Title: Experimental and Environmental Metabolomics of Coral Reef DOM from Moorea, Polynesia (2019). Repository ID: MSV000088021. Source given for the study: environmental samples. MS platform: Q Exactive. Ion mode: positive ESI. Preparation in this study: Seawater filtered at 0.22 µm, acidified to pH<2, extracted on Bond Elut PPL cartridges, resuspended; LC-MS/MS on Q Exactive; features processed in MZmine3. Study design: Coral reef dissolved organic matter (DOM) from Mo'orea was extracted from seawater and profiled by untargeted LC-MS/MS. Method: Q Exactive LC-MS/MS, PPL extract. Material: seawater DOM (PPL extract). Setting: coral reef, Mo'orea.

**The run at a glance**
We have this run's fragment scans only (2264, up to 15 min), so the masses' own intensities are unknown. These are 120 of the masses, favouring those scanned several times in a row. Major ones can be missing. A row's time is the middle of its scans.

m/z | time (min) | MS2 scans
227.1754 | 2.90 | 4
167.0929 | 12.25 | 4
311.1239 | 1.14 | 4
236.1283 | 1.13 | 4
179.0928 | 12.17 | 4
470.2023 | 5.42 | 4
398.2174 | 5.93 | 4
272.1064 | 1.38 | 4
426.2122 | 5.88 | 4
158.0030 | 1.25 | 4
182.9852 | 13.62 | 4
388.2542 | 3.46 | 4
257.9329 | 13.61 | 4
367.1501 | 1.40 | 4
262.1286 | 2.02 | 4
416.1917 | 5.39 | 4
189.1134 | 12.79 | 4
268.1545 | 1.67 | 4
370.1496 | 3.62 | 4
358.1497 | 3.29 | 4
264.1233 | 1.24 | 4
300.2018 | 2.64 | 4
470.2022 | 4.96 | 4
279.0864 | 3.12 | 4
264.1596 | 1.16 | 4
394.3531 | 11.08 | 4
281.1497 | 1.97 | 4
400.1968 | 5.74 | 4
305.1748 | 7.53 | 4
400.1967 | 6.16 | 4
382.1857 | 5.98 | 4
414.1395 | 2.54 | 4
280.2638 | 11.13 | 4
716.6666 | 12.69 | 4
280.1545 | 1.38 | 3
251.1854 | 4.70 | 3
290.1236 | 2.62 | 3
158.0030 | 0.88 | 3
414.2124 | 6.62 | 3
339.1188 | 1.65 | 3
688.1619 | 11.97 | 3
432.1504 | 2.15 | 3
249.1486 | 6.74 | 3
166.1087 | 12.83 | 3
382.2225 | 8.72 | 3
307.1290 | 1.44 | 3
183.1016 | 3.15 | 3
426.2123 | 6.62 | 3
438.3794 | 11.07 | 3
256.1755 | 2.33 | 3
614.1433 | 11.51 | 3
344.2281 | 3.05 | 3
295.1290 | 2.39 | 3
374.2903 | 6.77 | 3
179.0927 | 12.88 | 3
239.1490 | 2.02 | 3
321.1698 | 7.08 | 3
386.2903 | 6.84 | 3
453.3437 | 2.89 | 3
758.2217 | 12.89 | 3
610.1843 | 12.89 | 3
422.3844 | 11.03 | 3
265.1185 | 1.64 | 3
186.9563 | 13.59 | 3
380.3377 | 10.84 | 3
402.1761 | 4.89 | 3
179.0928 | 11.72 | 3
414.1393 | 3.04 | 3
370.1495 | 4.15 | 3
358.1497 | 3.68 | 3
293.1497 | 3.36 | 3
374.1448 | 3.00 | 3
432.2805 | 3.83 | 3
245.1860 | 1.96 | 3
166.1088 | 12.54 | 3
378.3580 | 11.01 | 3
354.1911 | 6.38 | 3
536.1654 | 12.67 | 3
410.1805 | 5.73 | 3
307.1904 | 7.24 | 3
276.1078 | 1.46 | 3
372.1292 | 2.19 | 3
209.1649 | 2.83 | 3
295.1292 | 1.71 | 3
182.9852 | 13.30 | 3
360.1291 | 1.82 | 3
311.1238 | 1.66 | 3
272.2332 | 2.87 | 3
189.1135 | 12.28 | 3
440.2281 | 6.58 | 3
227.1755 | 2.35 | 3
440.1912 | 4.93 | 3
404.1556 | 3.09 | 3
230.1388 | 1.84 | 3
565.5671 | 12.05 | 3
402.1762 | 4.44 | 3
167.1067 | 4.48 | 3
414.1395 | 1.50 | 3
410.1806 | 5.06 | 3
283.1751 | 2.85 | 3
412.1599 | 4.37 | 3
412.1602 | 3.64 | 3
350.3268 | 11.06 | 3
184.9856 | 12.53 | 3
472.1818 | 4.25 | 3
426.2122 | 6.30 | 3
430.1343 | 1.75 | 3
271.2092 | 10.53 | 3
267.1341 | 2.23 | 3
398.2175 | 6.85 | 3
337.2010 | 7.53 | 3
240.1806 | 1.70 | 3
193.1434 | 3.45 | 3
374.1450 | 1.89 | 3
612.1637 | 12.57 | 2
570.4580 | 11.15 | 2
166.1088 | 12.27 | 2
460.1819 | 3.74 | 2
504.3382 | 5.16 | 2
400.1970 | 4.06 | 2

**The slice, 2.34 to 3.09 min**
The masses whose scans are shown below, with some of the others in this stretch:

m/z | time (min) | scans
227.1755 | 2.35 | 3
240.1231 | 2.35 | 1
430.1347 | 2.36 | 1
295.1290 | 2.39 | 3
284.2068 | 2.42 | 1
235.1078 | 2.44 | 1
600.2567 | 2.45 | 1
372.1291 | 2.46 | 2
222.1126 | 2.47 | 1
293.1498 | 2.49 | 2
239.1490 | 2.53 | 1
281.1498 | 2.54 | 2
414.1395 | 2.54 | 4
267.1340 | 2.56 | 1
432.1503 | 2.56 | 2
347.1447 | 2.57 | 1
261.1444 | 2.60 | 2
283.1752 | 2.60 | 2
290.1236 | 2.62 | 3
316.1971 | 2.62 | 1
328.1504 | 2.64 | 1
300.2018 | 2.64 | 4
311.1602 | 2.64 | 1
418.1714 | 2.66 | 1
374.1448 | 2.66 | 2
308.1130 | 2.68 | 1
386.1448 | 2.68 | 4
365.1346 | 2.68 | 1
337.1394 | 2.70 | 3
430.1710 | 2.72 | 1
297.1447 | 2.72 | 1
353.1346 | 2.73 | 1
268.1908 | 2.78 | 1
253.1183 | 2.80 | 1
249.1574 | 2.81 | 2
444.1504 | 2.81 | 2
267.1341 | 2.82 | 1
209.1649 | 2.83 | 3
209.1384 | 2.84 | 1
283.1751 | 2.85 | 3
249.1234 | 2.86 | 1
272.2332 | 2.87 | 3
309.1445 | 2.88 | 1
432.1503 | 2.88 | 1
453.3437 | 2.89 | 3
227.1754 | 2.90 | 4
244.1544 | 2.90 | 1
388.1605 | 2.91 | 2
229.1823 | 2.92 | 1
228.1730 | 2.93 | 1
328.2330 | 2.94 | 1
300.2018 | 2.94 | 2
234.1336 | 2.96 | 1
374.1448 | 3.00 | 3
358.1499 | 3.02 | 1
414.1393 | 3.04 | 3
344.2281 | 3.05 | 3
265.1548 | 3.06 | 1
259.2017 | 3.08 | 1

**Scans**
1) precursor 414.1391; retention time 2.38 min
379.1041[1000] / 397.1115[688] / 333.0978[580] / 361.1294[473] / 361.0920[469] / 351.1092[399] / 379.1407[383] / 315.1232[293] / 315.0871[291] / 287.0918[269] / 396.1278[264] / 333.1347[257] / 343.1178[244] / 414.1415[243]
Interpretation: Composition C18H24NO10+; not identified further. Estimated probability 0.96.
Peak formulas, by exact mass: 287.0918 C16H15O5+; 315.0871 C17H15O6+; 333.0978 C17H17O7+; 361.0920 C18H17O8+ (2 H2O + NH3 lost); 396.1278 C18H22NO9+ (H2O lost); 414.1415 precursor

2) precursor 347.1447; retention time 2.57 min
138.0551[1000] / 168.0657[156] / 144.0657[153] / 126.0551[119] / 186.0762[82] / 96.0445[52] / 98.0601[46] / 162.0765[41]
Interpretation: [M+H-H2O]+ of C14H24N2O9; best candidate, uncertain: (NAM)-A, CC(=O)NC1C(O)OC(CO)C(O)C1OC(C)C(=O)NC(C)C(=O)O. Estimated probability 0.51. Likely class: Organooxygen compounds.
Candidates for C14H24N2O9 [M+H-H2O]+, with the chance of each: (NAM)-A, CC(=O)NC1C(O)OC(CO)C(O)C1OC(C)C(=O)NC(C)C(=O)O: 0.51; something else: 0.49
Peak formulas, by exact mass: 96.0445 C5H6NO+; 98.0601 C5H8NO+; 126.0551 C6H8NO2+; 138.0551 C7H8NO2+; 144.0657 C6H10NO3+; 162.0765 C6H12NO4+; 168.0657 C8H10NO3+; 186.0762 C8H12NO4+

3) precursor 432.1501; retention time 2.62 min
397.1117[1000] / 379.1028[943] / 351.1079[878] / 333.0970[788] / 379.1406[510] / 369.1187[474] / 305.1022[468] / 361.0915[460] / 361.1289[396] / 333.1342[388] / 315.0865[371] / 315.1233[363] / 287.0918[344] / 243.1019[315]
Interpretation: Composition C18H26NO11+; not identified further. Estimated probability 0.95.
Peak formulas, by exact mass: 243.1019 C15H15O3+; 287.0918 C16H15O5+; 305.1022 C16H17O6+; 315.0865 C17H15O6+; 333.0970 C17H17O7+; 351.1079 C17H19O8+; 361.0915 C18H17O8+; 369.1187 C17H21O9+ (CH5NO2 lost); 379.1028 C18H19O9+ (2 H2O + NH3 lost)

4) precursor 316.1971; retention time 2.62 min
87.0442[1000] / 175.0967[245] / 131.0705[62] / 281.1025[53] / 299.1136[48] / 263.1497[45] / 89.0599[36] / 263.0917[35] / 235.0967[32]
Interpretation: Ion formula probably C12H30NO8+. Estimated probability 0.66.
Peak formulas, by exact mass: 87.0442 C4H7O2+; 131.0705 C6H11O3+; 263.1497 C12H23O6+ (2 H2O + NH3 lost)

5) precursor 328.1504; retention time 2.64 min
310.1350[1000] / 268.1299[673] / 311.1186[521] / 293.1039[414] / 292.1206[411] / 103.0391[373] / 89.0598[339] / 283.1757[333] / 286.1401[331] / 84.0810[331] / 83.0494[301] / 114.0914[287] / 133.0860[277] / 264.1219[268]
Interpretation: Losses from the precursor: C2H2O to 286.1401, C2H4O2 to 268.1299. Fragments with one fitting formula: 133.0860 C6H13O3+, 114.0914 C6H12NO+, 103.0391 C4H7O3+, 89.0598 C4H9O2+, 84.0810 C5H10N+, 83.0494 C5H7O+. Often a marker: 133.0860 (polyethylene glycol unit), 89.0598 (polyethylene glycol unit), 84.0810 (lysine or pipecolate immonium); isomers are possible.

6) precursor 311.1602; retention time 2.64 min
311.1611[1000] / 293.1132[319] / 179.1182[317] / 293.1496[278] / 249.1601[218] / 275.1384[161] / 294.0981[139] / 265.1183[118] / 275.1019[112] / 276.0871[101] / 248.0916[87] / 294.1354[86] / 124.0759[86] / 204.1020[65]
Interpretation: Ion formula probably C15H23N2O5+. Estimated probability 0.65.
Peak formulas, by exact mass: 124.0759 C7H10NO+; 179.1182 C10H15N2O+; 204.1020 C12H14NO2+; 248.0916 C13H14NO4+; 249.1601 C14H21N2O2+ (CH2O3 lost); 265.1183 C13H17N2O4+ (C2H6O lost); 275.1384 C15H19N2O3+ (2 H2O lost); 293.1496 C15H21N2O4+ (H2O lost); 311.1611 precursor

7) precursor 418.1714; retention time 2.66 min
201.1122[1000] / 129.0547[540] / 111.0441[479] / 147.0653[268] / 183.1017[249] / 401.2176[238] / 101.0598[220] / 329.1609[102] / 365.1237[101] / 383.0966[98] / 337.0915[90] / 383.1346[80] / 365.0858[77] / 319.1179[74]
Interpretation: Ion C18H28NO10+, likely [M+NH4]+ of C18H24O10; structure open. A better scan would help confirm this. Estimated probability 0.87.
Peak formulas, by exact mass: 101.0598 C5H9O2+; 111.0441 C6H7O2+; 129.0547 C6H9O3+; 147.0653 C6H11O4+; 183.1017 C10H15O3+; 201.1122 C10H17O4+; 319.1179 C17H19O6+; 329.1609 C16H25O7+ (C2H3NO3 lost); 337.0915 C16H17O8+; 365.1237 C18H21O8+ (2 H2O + NH3 lost); 383.1346 C18H23O9+ (H2O + NH3 lost)

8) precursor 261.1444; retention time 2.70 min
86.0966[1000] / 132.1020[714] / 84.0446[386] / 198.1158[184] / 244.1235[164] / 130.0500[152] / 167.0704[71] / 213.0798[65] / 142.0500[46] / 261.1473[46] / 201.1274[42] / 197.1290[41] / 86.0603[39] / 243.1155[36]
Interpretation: Neutral formula C11H20N2O5 ([M+H]+); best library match gamma-Glutamylleucine, SMILES O=C(O)C(CC(C)C)NC(=O)CCC(N)C(=O)O. Isomers are not excluded. Class: Organic acids and derivatives / Carboxylic acids and derivatives.
Peak formulas, by exact mass: 84.0446 C4H6NO+; 86.0603 C4H8NO+; 86.0966 C5H12N+; 130.0500 C5H8NO3+; 132.1020 C6H14NO2+; 142.0500 C6H8NO3+; 261.1473 precursor

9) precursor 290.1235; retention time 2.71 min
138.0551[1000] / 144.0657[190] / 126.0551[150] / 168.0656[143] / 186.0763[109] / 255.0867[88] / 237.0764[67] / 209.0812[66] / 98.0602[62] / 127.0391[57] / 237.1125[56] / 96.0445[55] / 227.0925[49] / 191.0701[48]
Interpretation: Composition C12H20NO7+; not identified further. Estimated probability 1.00.
Peak formulas, by exact mass: 96.0445 C5H6NO+; 98.0602 C5H8NO+; 126.0551 C6H8NO2+; 127.0391 C6H7O3+; 138.0551 C7H8NO2+; 144.0657 C6H10NO3+; 168.0656 C8H10NO3+; 186.0763 C8H12NO4+; 191.0701 C11H11O3+; 209.0812 C11H13O4+; 227.0925 C11H15O5+ (CH5NO2 lost); 237.0764 C12H13O5+ (2 H2O + NH3 lost); 255.0867 C12H15O6+ (H2O + NH3 lost)

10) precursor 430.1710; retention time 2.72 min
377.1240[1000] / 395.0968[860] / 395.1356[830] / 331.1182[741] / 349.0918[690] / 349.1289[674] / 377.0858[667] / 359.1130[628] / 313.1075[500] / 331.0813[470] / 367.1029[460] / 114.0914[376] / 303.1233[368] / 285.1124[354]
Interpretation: Composition C19H28NO10+; not identified further. Estimated probability 1.00.
Peak formulas, by exact mass: 285.1124 C17H17O4+; 303.1233 C17H19O5+; 313.1075 C18H17O5+; 331.0813 C17H15O7+; 331.1182 C18H19O6+; 349.0918 C17H17O8+; 349.1289 C18H21O7+; 359.1130 C19H19O7+; 367.1029 C17H19O9+; 377.1240 C19H21O8+ (2 H2O + NH3 lost)

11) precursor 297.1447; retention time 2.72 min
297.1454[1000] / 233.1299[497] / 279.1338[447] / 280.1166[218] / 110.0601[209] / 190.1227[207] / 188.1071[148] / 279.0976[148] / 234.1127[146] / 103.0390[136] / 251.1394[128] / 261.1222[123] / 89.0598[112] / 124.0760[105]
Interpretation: Composition C14H21N2O5+; not identified further. Estimated probability 0.99.
Peak formulas, by exact mass: 89.0598 C4H9O2+; 103.0390 C4H7O3+; 110.0601 C6H8NO+; 124.0760 C7H10NO+; 188.1071 C12H14NO+; 190.1227 C12H16NO+; 234.1127 C13H16NO3+ (CH5NO2 lost); 251.1394 C13H19N2O3+ (CH2O2 lost); 279.1338 C14H19N2O4+ (H2O lost); 297.1454 precursor

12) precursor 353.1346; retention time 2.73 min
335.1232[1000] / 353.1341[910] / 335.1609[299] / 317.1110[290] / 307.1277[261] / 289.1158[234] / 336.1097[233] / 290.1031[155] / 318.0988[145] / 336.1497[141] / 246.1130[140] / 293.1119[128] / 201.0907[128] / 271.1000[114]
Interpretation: Ion formula probably C16H21N2O7+. A better scan would help confirm this. Estimated probability 0.86.
Peak formulas, by exact mass: 201.0907 C13H13O2+; 246.1130 C14H16NO3+; 289.1158 C12H19NO7+•; 290.1031 C15H16NO5+ (CH5NO2 lost); 335.1232 C16H19N2O6+ (H2O lost); 353.1341 precursor

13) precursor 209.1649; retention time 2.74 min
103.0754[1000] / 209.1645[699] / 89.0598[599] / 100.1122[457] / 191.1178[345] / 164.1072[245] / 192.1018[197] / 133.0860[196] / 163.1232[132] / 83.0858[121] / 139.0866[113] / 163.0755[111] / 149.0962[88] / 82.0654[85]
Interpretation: Composition C12H21N2O+; not identified further. A better scan would help confirm this.

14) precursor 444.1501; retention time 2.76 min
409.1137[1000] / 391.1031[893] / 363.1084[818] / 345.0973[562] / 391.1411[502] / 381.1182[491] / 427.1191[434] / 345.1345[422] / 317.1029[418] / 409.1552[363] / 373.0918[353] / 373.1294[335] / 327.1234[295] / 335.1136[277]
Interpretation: Ion C19H26NO11+, likely [M+NH4]+ of C19H22O11; structure open. Estimated probability 0.97.
Peak formulas, by exact mass: 317.1029 C17H17O6+; 335.1136 C17H19O7+; 345.0973 C18H17O7+; 363.1084 C18H19O8+; 373.0918 C19H17O8+; 381.1182 C18H21O9+ (CH5NO2 lost); 391.1031 C19H19O9+ (2 H2O + NH3 lost); 409.1137 C19H21O10+ (H2O + NH3 lost)

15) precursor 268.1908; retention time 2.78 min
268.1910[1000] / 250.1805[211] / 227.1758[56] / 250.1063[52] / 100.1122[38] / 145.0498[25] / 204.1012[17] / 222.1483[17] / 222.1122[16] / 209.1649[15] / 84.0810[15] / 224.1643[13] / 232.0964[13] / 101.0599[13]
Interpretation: Composition C15H26NO3+; not identified further. Estimated probability 0.97.
Peak formulas, by exact mass: 84.0810 C5H10N+; 100.1122 C6H14N+; 101.0599 C5H9O2+; 222.1483 C13H20NO2+ (C2H6O lost); 224.1643 C13H22NO2+ (C2H4O lost); 250.1805 C15H24NO2+ (H2O lost); 268.1910 precursor

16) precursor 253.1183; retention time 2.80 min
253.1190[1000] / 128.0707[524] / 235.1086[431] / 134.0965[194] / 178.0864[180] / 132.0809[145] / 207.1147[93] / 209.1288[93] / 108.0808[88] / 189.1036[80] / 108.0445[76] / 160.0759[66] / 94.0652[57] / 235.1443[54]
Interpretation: Ion C12H17N2O4+, likely [M+H]+ of C12H16N2O4; structure open. Estimated probability 0.83.
Peak formulas, by exact mass: 94.0652 C6H8N+; 108.0445 C6H6NO+; 108.0808 C7H10N+; 128.0707 C6H10NO2+; 132.0809 C9H10N+; 134.0965 C9H12N+; 160.0759 C10H10NO+ (C2H7NO3 lost); 178.0864 C10H12NO2+ (C2H5NO2 lost); 209.1288 C11H17N2O2+ (CO2 lost); 235.1086 C12H15N2O3+ (H2O lost); 253.1190 precursor

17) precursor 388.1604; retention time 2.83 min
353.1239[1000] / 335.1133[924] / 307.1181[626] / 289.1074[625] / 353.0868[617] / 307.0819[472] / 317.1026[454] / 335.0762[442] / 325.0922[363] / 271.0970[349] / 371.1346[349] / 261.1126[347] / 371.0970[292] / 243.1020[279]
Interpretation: Ion C17H26NO9+, likely [M+NH4]+ of C17H22O9; structure open. Estimated probability 0.99.
Peak formulas, by exact mass: 243.1020 C15H15O3+; 261.1126 C15H17O4+; 271.0970 C16H15O4+; 289.1074 C16H17O5+; 307.0819 C15H15O7+; 307.1181 C16H19O6+; 317.1026 C17H17O6+; 325.0922 C15H17O8+; 335.1133 C17H19O7+ (2 H2O + NH3 lost); 353.1239 C17H21O8+ (H2O + NH3 lost); 371.1346 C17H23O9+ (NH3 lost)

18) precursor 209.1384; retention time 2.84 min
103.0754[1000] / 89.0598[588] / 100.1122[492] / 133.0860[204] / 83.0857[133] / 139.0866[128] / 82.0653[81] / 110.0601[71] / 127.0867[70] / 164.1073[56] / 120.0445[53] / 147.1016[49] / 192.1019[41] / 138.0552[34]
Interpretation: [M+H]+ of C9H20O5; best candidate, uncertain: COCCOCCOCCOCCO. Estimated probability 0.57.
Candidates for C9H20O5 [M+H]+, with the chance of each: COCCOCCOCCOCCO: 0.57; something else: 0.43
Peak formulas, by exact mass: 83.0857 C6H11+; 89.0598 C4H9O2+; 103.0754 C5H11O2+; 133.0860 C6H13O3+ (C3H8O2 lost); 147.1016 C7H15O3+ (C2H6O2 lost)

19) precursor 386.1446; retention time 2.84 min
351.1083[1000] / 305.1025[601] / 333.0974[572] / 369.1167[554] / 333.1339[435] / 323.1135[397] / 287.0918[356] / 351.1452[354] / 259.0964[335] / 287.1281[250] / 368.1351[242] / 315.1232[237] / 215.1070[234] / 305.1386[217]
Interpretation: Composition C17H24NO9+; not identified further. Estimated probability 1.00.
Peak formulas, by exact mass: 215.1070 C14H15O2+; 259.0964 C15H15O4+; 287.0918 C16H15O5+; 305.1025 C16H17O6+; 323.1135 C16H19O7+ (CH5NO2 lost); 333.0974 C17H17O7+ (2 H2O + NH3 lost); 351.1083 C17H19O8+ (H2O + NH3 lost); 368.1351 C17H22NO8+ (H2O lost)

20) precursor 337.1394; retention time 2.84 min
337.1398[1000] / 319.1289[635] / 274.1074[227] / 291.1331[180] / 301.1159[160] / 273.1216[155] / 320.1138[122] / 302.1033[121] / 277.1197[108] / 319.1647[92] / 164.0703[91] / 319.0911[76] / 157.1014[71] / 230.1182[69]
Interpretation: Composition C16H21N2O6+; not identified further. Estimated probability 0.99.
Peak formulas, by exact mass: 157.1014 C12H13+; 164.0703 C9H10NO2+; 230.1182 C14H16NO2+; 273.1216 C12H19NO6+•; 274.1074 C15H16NO4+ (CH5NO2 lost); 291.1331 C15H19N2O4+ (CH2O2 lost); 302.1033 C16H16NO5+ (H2O + NH3 lost); 319.1289 C16H19N2O5+ (H2O lost); 320.1138 C16H18NO6+ (NH3 lost); 337.1398 precursor

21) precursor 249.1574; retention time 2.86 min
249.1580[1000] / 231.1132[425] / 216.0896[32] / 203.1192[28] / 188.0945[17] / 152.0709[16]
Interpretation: Composition C12H22N2NaO2+; not identified further. This ion alone may not settle the call.

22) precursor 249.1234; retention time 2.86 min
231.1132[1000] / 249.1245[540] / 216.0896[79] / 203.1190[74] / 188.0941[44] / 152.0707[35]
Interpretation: Composition C13H17N2O3+; not identified further. Estimated probability 1.00.
Peak formulas, by exact mass: 203.1190 C12H15N2O+ (CH2O2 lost); 231.1132 C13H15N2O2+ (H2O lost); 249.1245 precursor

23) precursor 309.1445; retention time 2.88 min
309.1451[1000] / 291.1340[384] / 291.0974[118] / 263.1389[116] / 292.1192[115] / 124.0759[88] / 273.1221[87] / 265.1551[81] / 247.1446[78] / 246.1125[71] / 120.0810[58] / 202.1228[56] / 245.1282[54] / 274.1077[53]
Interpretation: Composition C15H21N2O5+; not identified further. Estimated probability 0.99.
Peak formulas, by exact mass: 120.0810 C8H10N+; 124.0759 C7H10NO+; 202.1228 C13H16NO+; 245.1282 C14H17N2O2+ (CH2O2 + H2O lost); 246.1125 C14H16NO3+ (CH5NO2 lost); 247.1446 C14H19N2O2+ (CH2O3 lost); 263.1389 C14H19N2O3+ (CH2O2 lost); 265.1551 C14H21N2O3+ (CO2 lost); 274.1077 C15H16NO4+ (H2O + NH3 lost); 291.1340 C15H19N2O4+ (H2O lost); 292.1192 C15H18NO5+ (NH3 lost); 309.1451 precursor

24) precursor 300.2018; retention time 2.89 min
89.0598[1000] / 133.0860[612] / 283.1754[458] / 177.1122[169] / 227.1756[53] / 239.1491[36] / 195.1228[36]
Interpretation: C12H26O7, seen as [M+NH4]+; assigned to Hexaethylene glycol, OCCOCCOCCOCCOCCOCCO. Estimated probability 0.95. Likely class: Organooxygen compounds.
Candidates for C12H26O7 [M+NH4]+, with the chance of each: Hexaethylene glycol, OCCOCCOCCOCCOCCOCCO: 0.95; something else: 0.05
Peak formulas, by exact mass: 89.0598 C4H9O2+ (*CCOCCO); 133.0860 C6H13O3+ (*CCOCCOCCO); 283.1754 C12H27O7+ (NH3 lost)

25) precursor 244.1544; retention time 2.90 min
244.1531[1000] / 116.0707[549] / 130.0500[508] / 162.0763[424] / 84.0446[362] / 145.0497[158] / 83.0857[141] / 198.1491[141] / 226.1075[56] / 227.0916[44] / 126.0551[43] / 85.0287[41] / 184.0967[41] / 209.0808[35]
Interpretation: Composition C12H22NO4+; not identified further. Estimated probability 1.00. Likely class: Carboxylic acids and derivatives.
Peak formulas, by exact mass: 83.0857 C6H11+; 84.0446 C4H6NO+; 85.0287 C4H5O2+; 116.0707 C5H10NO2+; 126.0551 C6H8NO2+; 130.0500 C5H8NO3+; 145.0497 C6H9O4+ (C6H13N lost); 162.0763 C6H12NO4+ (C6H10 lost); 184.0967 C9H14NO3+ (C3H8O lost); 198.1491 C11H20NO2+ (CH2O2 lost); 244.1531 precursor

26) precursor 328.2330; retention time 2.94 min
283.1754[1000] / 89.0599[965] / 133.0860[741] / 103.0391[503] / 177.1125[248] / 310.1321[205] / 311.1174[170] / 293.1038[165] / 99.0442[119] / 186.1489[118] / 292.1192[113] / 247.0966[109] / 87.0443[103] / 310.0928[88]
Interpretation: Ion C14H34NO7+, likely [M+NH4]+ of C14H30O7; structure open. Estimated probability 0.92.
Peak formulas, by exact mass: 87.0443 C4H7O2+; 89.0599 C4H9O2+; 99.0442 C5H7O2+; 103.0391 C4H7O3+; 133.0860 C6H13O3+; 177.1125 C8H17O4+; 283.1754 C12H27O7+ (C2H7N lost)

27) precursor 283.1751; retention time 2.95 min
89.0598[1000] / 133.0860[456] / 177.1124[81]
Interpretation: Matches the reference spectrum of Hexaethylene glycol. Formula C12H26O7, ion [M+H]+, structure OCCOCCOCCOCCOCCOCCO. (Organic oxygen compounds > Organooxygen compounds).
Peak formulas, by exact mass: 89.0598 C4H9O2+ (*CCOCCO); 133.0860 C6H13O3+ (*CCOCCOCCO); 177.1124 C8H17O4+ (*CCOCCOCCOCCO)

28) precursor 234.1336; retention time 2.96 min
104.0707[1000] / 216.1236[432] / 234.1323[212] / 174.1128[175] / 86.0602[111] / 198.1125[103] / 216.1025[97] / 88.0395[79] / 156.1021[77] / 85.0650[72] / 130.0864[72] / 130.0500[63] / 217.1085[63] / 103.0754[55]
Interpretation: Ion C10H20NO5+, likely [M+H]+ of C10H19NO5; structure open. Estimated probability 0.99.
Peak formulas, by exact mass: 85.0650 C5H9O+; 86.0602 C4H8NO+; 88.0395 C3H6NO2+; 103.0754 C5H11O2+; 104.0707 C4H10NO2+; 130.0500 C5H8NO3+; 130.0864 C6H12NO2+; 156.1021 C8H14NO2+ (C2H6O3 lost); 174.1128 C8H16NO3+ (C2H4O2 lost); 198.1125 C10H16NO3+ (2 H2O lost); 216.1236 C10H18NO4+ (H2O lost); 234.1323 precursor

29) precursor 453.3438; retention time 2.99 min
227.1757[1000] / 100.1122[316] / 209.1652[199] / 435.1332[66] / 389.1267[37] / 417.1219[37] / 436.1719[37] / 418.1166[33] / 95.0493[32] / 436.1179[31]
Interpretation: Composition C24H45N4O4+; not identified further. Estimated probability 0.91.
Peak formulas, by exact mass: 100.1122 C6H14N+; 209.1652 C12H21N2O+; 227.1757 C12H23N2O2+

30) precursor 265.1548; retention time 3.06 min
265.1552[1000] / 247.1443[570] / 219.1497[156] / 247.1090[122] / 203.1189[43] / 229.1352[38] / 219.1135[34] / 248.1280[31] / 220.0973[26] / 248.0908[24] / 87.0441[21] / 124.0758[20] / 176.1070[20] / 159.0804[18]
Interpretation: Composition C14H21N2O3+; not identified further. Estimated probability 1.00.
Peak formulas, by exact mass: 203.1189 C12H15N2O+ (C2H6O2 lost); 219.1135 C12H15N2O2+ (C2H6O lost); 219.1497 C13H19N2O+ (CH2O2 lost); 220.0973 C12H14NO3+ (C2H7N lost); 247.1443 C14H19N2O2+ (H2O lost); 248.1280 C14H18NO3+ (NH3 lost); 265.1552 precursor

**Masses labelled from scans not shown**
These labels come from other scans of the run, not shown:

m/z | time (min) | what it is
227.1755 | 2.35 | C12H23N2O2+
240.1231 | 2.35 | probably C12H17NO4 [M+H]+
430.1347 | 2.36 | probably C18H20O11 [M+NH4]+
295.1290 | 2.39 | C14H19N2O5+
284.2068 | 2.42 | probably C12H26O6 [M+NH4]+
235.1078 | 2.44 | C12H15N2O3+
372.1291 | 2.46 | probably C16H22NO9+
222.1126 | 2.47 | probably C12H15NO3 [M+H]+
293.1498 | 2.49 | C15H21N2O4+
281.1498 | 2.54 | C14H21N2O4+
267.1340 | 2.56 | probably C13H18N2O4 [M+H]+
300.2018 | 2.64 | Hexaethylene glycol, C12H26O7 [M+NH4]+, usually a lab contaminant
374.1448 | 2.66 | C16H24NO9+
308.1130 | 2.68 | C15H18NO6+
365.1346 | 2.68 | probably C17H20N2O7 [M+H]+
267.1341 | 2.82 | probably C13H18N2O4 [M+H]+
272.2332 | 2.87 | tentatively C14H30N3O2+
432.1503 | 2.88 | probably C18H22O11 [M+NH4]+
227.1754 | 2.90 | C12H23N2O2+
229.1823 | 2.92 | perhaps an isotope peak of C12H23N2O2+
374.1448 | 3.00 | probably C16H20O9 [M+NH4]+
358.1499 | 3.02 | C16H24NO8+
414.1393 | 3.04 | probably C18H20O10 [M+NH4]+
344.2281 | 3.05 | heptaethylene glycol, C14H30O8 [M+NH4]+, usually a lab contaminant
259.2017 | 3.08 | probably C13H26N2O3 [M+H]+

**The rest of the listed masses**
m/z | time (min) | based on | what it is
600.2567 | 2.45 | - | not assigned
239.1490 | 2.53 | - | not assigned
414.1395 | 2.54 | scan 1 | C18H24NO10+
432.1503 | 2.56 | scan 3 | C18H26NO11+
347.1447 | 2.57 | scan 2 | tentatively (NAM)-A, C14H24N2O9 [M+H-H2O]+
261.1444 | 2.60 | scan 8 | putatively gamma-Glutamylleucine or an isomer, C11H20N2O5 [M+H]+
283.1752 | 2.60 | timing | probably [M+H]+ of the molecule that gives 300.2018 (Hexaethylene glycol), usually a lab contaminant
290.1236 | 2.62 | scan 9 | C12H20NO7+
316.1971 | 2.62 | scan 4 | tentatively C12H30NO8+
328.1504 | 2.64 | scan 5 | not assigned
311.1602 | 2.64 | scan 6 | tentatively C15H23N2O5+
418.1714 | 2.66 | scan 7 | probably C18H24O10 [M+NH4]+
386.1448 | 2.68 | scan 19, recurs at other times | C17H24NO9+ (perhaps background, or a peak's tail)
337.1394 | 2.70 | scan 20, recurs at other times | C16H21N2O6+ (perhaps background, or a peak's tail)
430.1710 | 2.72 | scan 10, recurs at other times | C19H28NO10+ (perhaps background, or a peak's tail)
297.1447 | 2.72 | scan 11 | C14H21N2O5+
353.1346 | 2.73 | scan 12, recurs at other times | tentatively C16H21N2O7+ (perhaps background, or a peak's tail)
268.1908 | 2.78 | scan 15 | C15H26NO3+
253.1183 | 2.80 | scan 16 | probably C12H16N2O4 [M+H]+
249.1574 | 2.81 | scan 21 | probably C12H22N2NaO2+
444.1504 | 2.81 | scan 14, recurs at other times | probably C19H22O11 [M+NH4]+ (perhaps background, or a peak's tail)
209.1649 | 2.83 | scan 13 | probably C12H21N2O+
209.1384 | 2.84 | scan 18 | tentatively COCCOCCOCCOCCO, C9H20O5 [M+H]+, usually a lab contaminant
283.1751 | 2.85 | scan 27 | putatively Hexaethylene glycol, C12H26O7 [M+H]+, usually a lab contaminant
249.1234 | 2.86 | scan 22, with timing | probably [M+H-H2O]+ of the molecule that gives 267.1341 (C13H18N2O4)
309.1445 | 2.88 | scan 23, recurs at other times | C15H21N2O5+ (perhaps background, or a peak's tail)
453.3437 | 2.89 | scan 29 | C24H45N4O4+
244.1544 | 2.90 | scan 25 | C12H22NO4+
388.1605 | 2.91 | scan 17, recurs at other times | probably C17H22O9 [M+NH4]+ (perhaps background, or a peak's tail)
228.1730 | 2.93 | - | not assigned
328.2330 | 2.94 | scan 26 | probably C14H30O7 [M+NH4]+
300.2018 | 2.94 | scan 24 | Hexaethylene glycol, C12H26O7 [M+NH4]+, usually a lab contaminant
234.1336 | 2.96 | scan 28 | probably C10H19NO5 [M+H]+
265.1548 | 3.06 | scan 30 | C14H21N2O3+

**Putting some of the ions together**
- At 2.64 min, 2 masses probably come from one molecule, Hexaethylene glycol (C12H26O7), usually a lab contaminant: 300.2018 [M+NH4]+ and 283.1752 [M+H]+.
- At 2.82 min, 2 masses probably come from one molecule, C13H18N2O4: 267.1341 [M+H]+ and 249.1234 [M+H-H2O]+.